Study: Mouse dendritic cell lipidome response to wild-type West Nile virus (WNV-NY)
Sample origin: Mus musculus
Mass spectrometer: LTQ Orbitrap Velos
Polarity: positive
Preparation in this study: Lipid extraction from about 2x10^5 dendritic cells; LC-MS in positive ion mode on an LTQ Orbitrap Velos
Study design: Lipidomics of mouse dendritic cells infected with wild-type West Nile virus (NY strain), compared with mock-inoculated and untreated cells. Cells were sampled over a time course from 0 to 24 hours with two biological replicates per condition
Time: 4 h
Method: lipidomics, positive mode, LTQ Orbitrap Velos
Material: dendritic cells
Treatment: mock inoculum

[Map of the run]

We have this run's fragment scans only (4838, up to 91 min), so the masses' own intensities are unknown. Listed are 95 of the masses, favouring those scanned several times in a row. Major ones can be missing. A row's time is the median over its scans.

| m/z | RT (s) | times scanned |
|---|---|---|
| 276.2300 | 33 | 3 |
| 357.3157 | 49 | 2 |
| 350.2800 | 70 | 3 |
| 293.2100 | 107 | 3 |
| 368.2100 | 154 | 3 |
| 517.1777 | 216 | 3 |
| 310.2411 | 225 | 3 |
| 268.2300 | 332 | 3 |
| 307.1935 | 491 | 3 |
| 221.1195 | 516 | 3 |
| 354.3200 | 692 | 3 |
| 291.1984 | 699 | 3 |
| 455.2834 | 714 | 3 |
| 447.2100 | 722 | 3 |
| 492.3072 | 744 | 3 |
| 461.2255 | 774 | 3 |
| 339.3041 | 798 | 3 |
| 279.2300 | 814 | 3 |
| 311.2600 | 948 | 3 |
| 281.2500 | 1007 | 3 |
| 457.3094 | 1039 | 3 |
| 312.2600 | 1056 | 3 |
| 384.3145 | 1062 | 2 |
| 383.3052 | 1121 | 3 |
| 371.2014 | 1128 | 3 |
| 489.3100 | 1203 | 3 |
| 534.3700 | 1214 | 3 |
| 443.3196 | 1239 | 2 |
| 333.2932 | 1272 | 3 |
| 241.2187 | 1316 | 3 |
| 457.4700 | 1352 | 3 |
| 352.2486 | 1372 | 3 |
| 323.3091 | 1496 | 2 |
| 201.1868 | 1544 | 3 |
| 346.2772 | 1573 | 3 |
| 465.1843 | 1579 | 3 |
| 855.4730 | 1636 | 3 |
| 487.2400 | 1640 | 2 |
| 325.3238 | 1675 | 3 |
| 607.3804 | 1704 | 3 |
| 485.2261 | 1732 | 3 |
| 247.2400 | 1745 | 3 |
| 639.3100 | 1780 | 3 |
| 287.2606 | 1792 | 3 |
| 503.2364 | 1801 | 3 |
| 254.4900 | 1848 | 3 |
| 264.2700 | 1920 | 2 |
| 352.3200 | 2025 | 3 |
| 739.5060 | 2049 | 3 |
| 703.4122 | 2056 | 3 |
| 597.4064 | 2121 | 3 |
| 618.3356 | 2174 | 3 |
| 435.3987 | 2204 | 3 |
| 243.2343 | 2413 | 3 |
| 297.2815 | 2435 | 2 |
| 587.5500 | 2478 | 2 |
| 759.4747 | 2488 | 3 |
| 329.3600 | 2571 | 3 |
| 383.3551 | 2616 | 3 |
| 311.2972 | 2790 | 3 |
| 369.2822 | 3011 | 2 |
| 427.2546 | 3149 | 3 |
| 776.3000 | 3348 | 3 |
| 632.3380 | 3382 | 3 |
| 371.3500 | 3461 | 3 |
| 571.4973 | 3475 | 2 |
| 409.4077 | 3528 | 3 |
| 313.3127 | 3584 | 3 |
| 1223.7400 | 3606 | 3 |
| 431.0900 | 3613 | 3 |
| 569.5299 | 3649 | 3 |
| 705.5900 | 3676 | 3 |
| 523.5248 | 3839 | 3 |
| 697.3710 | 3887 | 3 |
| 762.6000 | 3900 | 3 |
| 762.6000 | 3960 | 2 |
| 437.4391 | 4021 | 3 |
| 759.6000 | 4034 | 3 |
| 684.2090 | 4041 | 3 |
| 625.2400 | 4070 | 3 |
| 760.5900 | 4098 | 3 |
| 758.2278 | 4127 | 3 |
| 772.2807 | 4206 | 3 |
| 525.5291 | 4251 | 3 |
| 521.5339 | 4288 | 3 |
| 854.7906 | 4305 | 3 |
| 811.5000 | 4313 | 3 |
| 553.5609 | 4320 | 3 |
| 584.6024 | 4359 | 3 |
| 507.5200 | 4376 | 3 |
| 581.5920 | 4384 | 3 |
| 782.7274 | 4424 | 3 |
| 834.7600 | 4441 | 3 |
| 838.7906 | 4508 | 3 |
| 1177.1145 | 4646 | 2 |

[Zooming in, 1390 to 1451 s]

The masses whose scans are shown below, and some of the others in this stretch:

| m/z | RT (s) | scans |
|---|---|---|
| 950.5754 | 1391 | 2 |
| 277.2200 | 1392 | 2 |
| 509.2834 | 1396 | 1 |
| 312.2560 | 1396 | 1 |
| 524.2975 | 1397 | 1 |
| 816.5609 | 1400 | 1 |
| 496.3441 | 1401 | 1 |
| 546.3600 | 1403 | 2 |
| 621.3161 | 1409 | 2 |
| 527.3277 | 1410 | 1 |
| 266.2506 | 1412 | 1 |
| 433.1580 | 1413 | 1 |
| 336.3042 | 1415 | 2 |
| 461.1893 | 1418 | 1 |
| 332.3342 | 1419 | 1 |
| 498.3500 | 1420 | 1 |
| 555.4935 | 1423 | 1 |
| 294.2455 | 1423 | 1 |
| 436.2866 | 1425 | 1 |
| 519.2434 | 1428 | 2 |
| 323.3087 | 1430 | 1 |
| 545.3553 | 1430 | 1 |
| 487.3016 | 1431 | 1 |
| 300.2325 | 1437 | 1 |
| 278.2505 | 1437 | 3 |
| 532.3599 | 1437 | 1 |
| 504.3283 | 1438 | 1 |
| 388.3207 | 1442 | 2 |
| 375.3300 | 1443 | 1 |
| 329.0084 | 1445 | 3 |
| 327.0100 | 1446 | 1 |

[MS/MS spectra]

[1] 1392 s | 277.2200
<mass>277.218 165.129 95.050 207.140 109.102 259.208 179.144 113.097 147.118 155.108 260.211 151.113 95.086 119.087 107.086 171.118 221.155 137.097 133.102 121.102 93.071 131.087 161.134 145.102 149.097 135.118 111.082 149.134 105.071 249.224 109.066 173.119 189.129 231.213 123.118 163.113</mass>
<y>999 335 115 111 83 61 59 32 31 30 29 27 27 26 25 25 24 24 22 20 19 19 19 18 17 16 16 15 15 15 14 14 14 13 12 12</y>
Composition C18H29O2+; not identified further.
Annotated peaks: 277.218 C18H29O2+ precursor | 259.208 C18H27O+ loss of H2O | 249.224 C17H29O+ loss of CO | 221.155 C14H21O2+ loss of C4H8 | 207.140 C13H19O2+ loss of C5H10 | 189.129 C13H17O+ loss of C5H12O | 179.144 C12H19O+ loss of C6H10O | 165.129 C11H17O+ | 161.134 C12H17+ | 155.108 C9H15O2+ | 151.113 C10H15O+ | 149.134 C11H17+ | 149.097 C10H13O+ | 147.118 C11H15+ | 145.102 C11H13+ | 137.097 C9H13O+ | 135.118 C10H15+ | 133.102 C10H13+ | 131.087 C10H11+ | 121.102 C9H13+ | 119.087 C9H11+ | 113.097 C7H13O+ | 111.082 C7H11O+ | 109.102 C8H13+ | 109.066 C7H9O+ | 107.086 C8H11+ | 105.071 C8H9+ | 95.086 C7H11+ | 95.050 C6H7O+ | 93.071 C7H9+

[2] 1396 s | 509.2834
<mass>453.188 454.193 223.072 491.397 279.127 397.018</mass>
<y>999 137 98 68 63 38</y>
Tentative composition C29H43NaO4P+. Another ion of the same compound would help confirm this.

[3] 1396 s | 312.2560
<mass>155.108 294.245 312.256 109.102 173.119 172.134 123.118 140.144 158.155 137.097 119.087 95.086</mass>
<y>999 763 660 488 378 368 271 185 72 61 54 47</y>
Ion C18H34NO3+, likely [M+H]+ of C18H33NO3; structure open.
Annotated peaks: 312.256 C18H34NO3+ precursor | 294.245 C18H32NO2+ loss of H2O | 173.119 C9H17O3+ | 172.134 C9H18NO2+ | 158.155 C9H20NO+ | 155.108 C9H15O2+ | 140.144 C9H18N+ | 137.097 C9H13O+ | 123.118 C9H15+ | 119.087 C9H11+ | 109.102 C8H13+ | 95.086 C7H11+

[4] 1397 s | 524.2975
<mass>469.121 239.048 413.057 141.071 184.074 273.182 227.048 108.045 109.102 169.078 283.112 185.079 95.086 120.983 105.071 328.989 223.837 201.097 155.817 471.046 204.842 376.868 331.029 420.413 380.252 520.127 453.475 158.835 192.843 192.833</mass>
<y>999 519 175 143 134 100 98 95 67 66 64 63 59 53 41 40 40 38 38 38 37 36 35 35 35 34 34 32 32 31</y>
Small ions: 141.071 C11H9+, 109.102 C8H13+, 108.045 C6H6NO+, 95.086 C7H11+. No confident formula. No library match.

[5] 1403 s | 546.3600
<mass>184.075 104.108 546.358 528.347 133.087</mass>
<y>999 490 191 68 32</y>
Fragments are those of a lysophosphatidylcholine. Mass fits LPC 20:3, C28H52NO7P, as [M+H]+.
Annotated peaks: 546.358 C28H53NO7P+ precursor | 184.075 C5H15NO4P+ | 104.108 C5H14NO+

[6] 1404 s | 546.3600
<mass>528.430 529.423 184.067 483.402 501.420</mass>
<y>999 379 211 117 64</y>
Composition C28H53NO7P+; not identified further. This scan alone may not settle the call. Some main peaks are unassigned, so the spectrum may be mixed.

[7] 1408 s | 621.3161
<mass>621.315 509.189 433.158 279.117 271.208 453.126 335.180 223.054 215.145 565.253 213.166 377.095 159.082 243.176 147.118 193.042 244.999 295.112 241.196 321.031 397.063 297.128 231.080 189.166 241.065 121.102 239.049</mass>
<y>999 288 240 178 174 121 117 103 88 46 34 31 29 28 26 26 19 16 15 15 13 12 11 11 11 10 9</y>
Ion C33H51O7P2+, likely [M+H]+ of C33H50O7P2; structure open. Likely class: Benzene and substituted derivatives.
Annotated peaks: 621.315 C33H51O7P2+ precursor | 565.253 C29H43O7P2+ loss of C4H8 | 509.189 C25H35O7P2+ | 453.126 C21H27O7P2+ | 433.158 C19H31O7P2+ | 397.063 C17H19O7P2+ | 377.095 C15H23O7P2+ | 335.180 C19H28O3P+ | 321.031 C11H15O7P2+ | 297.128 C15H22O4P+ | 295.112 C15H20O4P+ | 279.117 C15H20O3P+ | 271.208 C19H27O+ | 244.999 C5H11O7P2+ | 243.176 C17H23O+ | 241.196 C18H25+ | 223.054 C11H12O3P+ | 215.145 C15H19O+ | 213.166 C16H21+ | 159.082 C11H11O+ | 147.118 C11H15+

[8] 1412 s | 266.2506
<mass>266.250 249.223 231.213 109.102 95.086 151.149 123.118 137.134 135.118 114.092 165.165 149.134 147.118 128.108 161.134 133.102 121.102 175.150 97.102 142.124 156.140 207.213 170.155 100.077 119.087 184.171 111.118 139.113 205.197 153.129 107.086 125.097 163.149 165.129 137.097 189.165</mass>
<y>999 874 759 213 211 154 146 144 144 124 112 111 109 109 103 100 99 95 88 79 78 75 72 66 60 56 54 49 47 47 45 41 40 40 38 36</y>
Composition C17H32NO+; not identified further.
Annotated peaks: 266.250 C17H32NO+ precursor | 249.223 C17H29O+ loss of NH3 | 231.213 C17H27+ loss of H2O + NH3 | 207.213 C15H27+ loss of C2H5NO | 205.197 C15H25+ loss of C2H7NO | 189.165 C14H21+ | 184.171 C11H22NO+ loss of C6H10 | 170.155 C10H20NO+ loss of C7H12 | 165.165 C12H21+ | 165.129 C11H17O+ | 163.149 C12H19+ | 156.140 C9H18NO+ | 153.129 C10H17O+ | 151.149 C11H19+ | 149.134 C11H17+ | 142.124 C8H16NO+ | 139.113 C9H15O+ | 137.134 C10H17+ | 137.097 C9H13O+ | 135.118 C10H15+ | 133.102 C10H13+ | 128.108 C7H14NO+ | 125.097 C8H13O+ | 123.118 C9H15+ | 121.102 C9H13+ | 119.087 C9H11+ | 114.092 C6H12NO+ | 111.118 C8H15+ | 109.102 C8H13+ | 107.086 C8H11+ | 100.077 C5H10NO+ | 97.102 C7H13+ | 95.086 C7H11+

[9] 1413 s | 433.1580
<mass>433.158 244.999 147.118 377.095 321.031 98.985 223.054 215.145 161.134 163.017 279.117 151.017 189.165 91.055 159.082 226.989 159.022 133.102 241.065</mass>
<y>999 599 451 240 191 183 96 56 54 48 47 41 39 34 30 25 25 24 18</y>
Losses from the precursor: C4H8 to 377.095. Small ions: 161.134 C12H17+, 147.118 C11H15+, 91.055 C7H7+. Candidate ion formulas, none certain: C19H31O7P2+, score 0.29. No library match.

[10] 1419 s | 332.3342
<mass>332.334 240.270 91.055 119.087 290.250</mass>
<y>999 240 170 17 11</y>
[M]+ of C23H42N; a weak lead is Benzyl-dimethyl-tetradecylammonium, CCCCCCCCCCCCCC[N+](C)(C)Cc1ccccc1 or something close to it. Likely class: Benzene and substituted derivatives.
Annotated peaks: 332.334 C23H42N+ precursor | 240.270 C16H34N+ loss of C7H8 | 119.087 C9H11+ | 91.055 C7H7+

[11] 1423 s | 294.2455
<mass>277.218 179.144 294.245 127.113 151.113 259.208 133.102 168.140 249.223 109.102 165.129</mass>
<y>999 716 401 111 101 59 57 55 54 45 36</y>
Composition C18H32NO2+; not identified further.
Annotated peaks: 294.245 C18H32NO2+ precursor | 277.218 C18H29O2+ loss of NH3 | 259.208 C18H27O+ loss of H2O + NH3 | 249.223 C17H29O+ loss of CH3NO | 179.144 C12H19O+ | 168.140 C10H18NO+ | 151.113 C10H15O+ | 133.102 C10H13+ | 127.113 C8H15O+ | 109.102 C8H13+

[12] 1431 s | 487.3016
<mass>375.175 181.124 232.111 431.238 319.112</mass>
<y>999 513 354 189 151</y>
Ion C29H44O4P+, likely [M+H]+ of C29H43O4P; structure open.
Ranked candidates for C29H43O4P [M+H]+: CC(C)(C)c1cc2c(c(C(C)(C)C)c1)OP(=O)(O)Oc1c(cc(C(C)(C)C)cc1C(C)(C)C)C2, p=0.35 | not listed, p=0.65
Annotated peaks: 431.238 C25H36O4P+ loss of C4H8 | 375.175 C21H28O4P+ | 319.112 C17H20O4P+

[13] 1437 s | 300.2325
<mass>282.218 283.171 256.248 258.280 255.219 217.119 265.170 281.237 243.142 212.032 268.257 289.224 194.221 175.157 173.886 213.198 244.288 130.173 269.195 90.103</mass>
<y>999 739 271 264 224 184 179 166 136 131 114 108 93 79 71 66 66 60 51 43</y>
Composition C18H31NNaO+; not identified further. Another ion of the same compound would help confirm this.

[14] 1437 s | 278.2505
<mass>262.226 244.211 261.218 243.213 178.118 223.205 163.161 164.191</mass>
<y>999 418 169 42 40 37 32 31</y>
Composition C18H32NO+; not identified further. This scan alone may not settle the call. Some main peaks are unassigned, so the spectrum may be mixed.

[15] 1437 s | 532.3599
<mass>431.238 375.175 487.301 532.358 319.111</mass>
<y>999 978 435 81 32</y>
Losses from the precursor: C2H7N to 487.301. Candidate ion formulas, none certain: C31H51NO4P+, score 0.39. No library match.

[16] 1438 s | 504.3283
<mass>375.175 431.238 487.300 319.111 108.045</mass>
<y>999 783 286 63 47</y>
Tentative composition C29H47NO4P+.
Ranked candidates for C29H43O4P [M+NH4]+: CC(C)(C)c1cc2c(c(C(C)(C)C)c1)OP(=O)(O)Oc1c(cc(C(C)(C)C)cc1C(C)(C)C)C2, p=0.47 | not listed, p=0.53
Annotated peaks: 487.300 C29H44O4P+ loss of NH3 | 431.238 C25H36O4P+ loss of C4H11N | 375.175 C21H28O4P+ | 319.111 C17H20O4P+

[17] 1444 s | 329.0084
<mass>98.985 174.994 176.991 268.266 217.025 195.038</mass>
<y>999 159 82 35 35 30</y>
Tentative composition C9H19Cl3O4P+. The selected precursor is its M+2 isotope peak.

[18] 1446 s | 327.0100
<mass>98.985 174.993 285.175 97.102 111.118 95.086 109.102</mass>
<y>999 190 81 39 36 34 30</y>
Tentative composition C9H19Cl3O4P+. Likely class: Organic phosphoric acids and derivatives.

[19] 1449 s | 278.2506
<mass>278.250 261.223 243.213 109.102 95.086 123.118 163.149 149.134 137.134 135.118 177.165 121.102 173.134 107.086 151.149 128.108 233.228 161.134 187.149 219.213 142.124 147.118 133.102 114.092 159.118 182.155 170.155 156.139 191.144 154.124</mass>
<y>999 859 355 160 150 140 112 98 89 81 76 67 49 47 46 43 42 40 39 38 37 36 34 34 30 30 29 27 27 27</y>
Composition C18H32NO+; not identified further.
Annotated peaks: 278.250 C18H32NO+ precursor | 261.223 C18H29O+ loss of NH3 | 243.213 C18H27+ loss of H2O + NH3 | 233.228 C17H29+ loss of CH3NO | 219.213 C16H27+ loss of C2H5NO | 177.165 C13H21+ | 163.149 C12H19+ | 161.134 C12H17+ | 151.149 C11H19+ | 149.134 C11H17+ | 147.118 C11H15+ | 142.124 C8H16NO+ | 137.134 C10H17+ | 135.118 C10H15+ | 128.108 C7H14NO+ | 123.118 C9H15+ | 121.102 C9H13+ | 109.102 C8H13+ | 107.086 C8H11+ | 95.086 C7H11+

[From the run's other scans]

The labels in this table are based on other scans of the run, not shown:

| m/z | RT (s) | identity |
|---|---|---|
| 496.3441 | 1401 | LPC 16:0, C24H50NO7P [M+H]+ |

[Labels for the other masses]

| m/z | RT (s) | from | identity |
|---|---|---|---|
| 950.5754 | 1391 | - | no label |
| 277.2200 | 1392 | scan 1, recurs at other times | C18H29O2+ (perhaps background, or a peak's tail) |
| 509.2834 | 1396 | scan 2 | tentatively C29H43NaO4P+ |
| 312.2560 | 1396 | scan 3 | probably C18H33NO3 [M+H]+ |
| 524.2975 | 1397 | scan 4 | no label |
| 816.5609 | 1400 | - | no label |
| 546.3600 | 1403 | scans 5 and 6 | LPC 20:3, C28H52NO7P [M+H]+ |
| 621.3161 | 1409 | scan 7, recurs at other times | probably C33H50O7P2 [M+H]+ (perhaps background, or a peak's tail) |
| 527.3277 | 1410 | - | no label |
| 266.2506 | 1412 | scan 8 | C17H32NO+ |
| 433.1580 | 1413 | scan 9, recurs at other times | no label (perhaps background, or a peak's tail) |
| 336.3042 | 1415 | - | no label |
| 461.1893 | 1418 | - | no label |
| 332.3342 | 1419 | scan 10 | tentatively Benzyl-dimethyl-tetradecylammonium or an isomer, C23H42N [M]+, usually a lab contaminant |
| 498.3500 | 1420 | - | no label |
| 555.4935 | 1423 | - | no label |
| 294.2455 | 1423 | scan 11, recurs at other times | C18H32NO2+ (perhaps background, or a peak's tail) |
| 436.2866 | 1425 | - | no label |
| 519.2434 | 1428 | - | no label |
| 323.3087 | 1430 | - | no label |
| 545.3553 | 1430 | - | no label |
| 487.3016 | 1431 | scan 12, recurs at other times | probably C29H43O4P [M+H]+ (perhaps background, or a peak's tail) |
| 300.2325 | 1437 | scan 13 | probably C18H31NNaO+ |
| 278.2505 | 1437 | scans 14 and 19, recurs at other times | probably C18H32NO+ (the spectrum may be mixed) (perhaps background, or a peak's tail) |
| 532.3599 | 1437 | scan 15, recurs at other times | no label (perhaps background, or a peak's tail) |
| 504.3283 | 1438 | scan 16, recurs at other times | tentatively C29H47NO4P+ (perhaps background, or a peak's tail) |
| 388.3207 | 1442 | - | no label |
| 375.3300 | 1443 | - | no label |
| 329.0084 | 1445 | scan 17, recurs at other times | perhaps an isotope peak of C9H19Cl3O4P+ (perhaps background, or a peak's tail) |
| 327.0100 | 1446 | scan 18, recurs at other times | tentatively C9H19Cl3O4P+ (perhaps background, or a peak's tail) |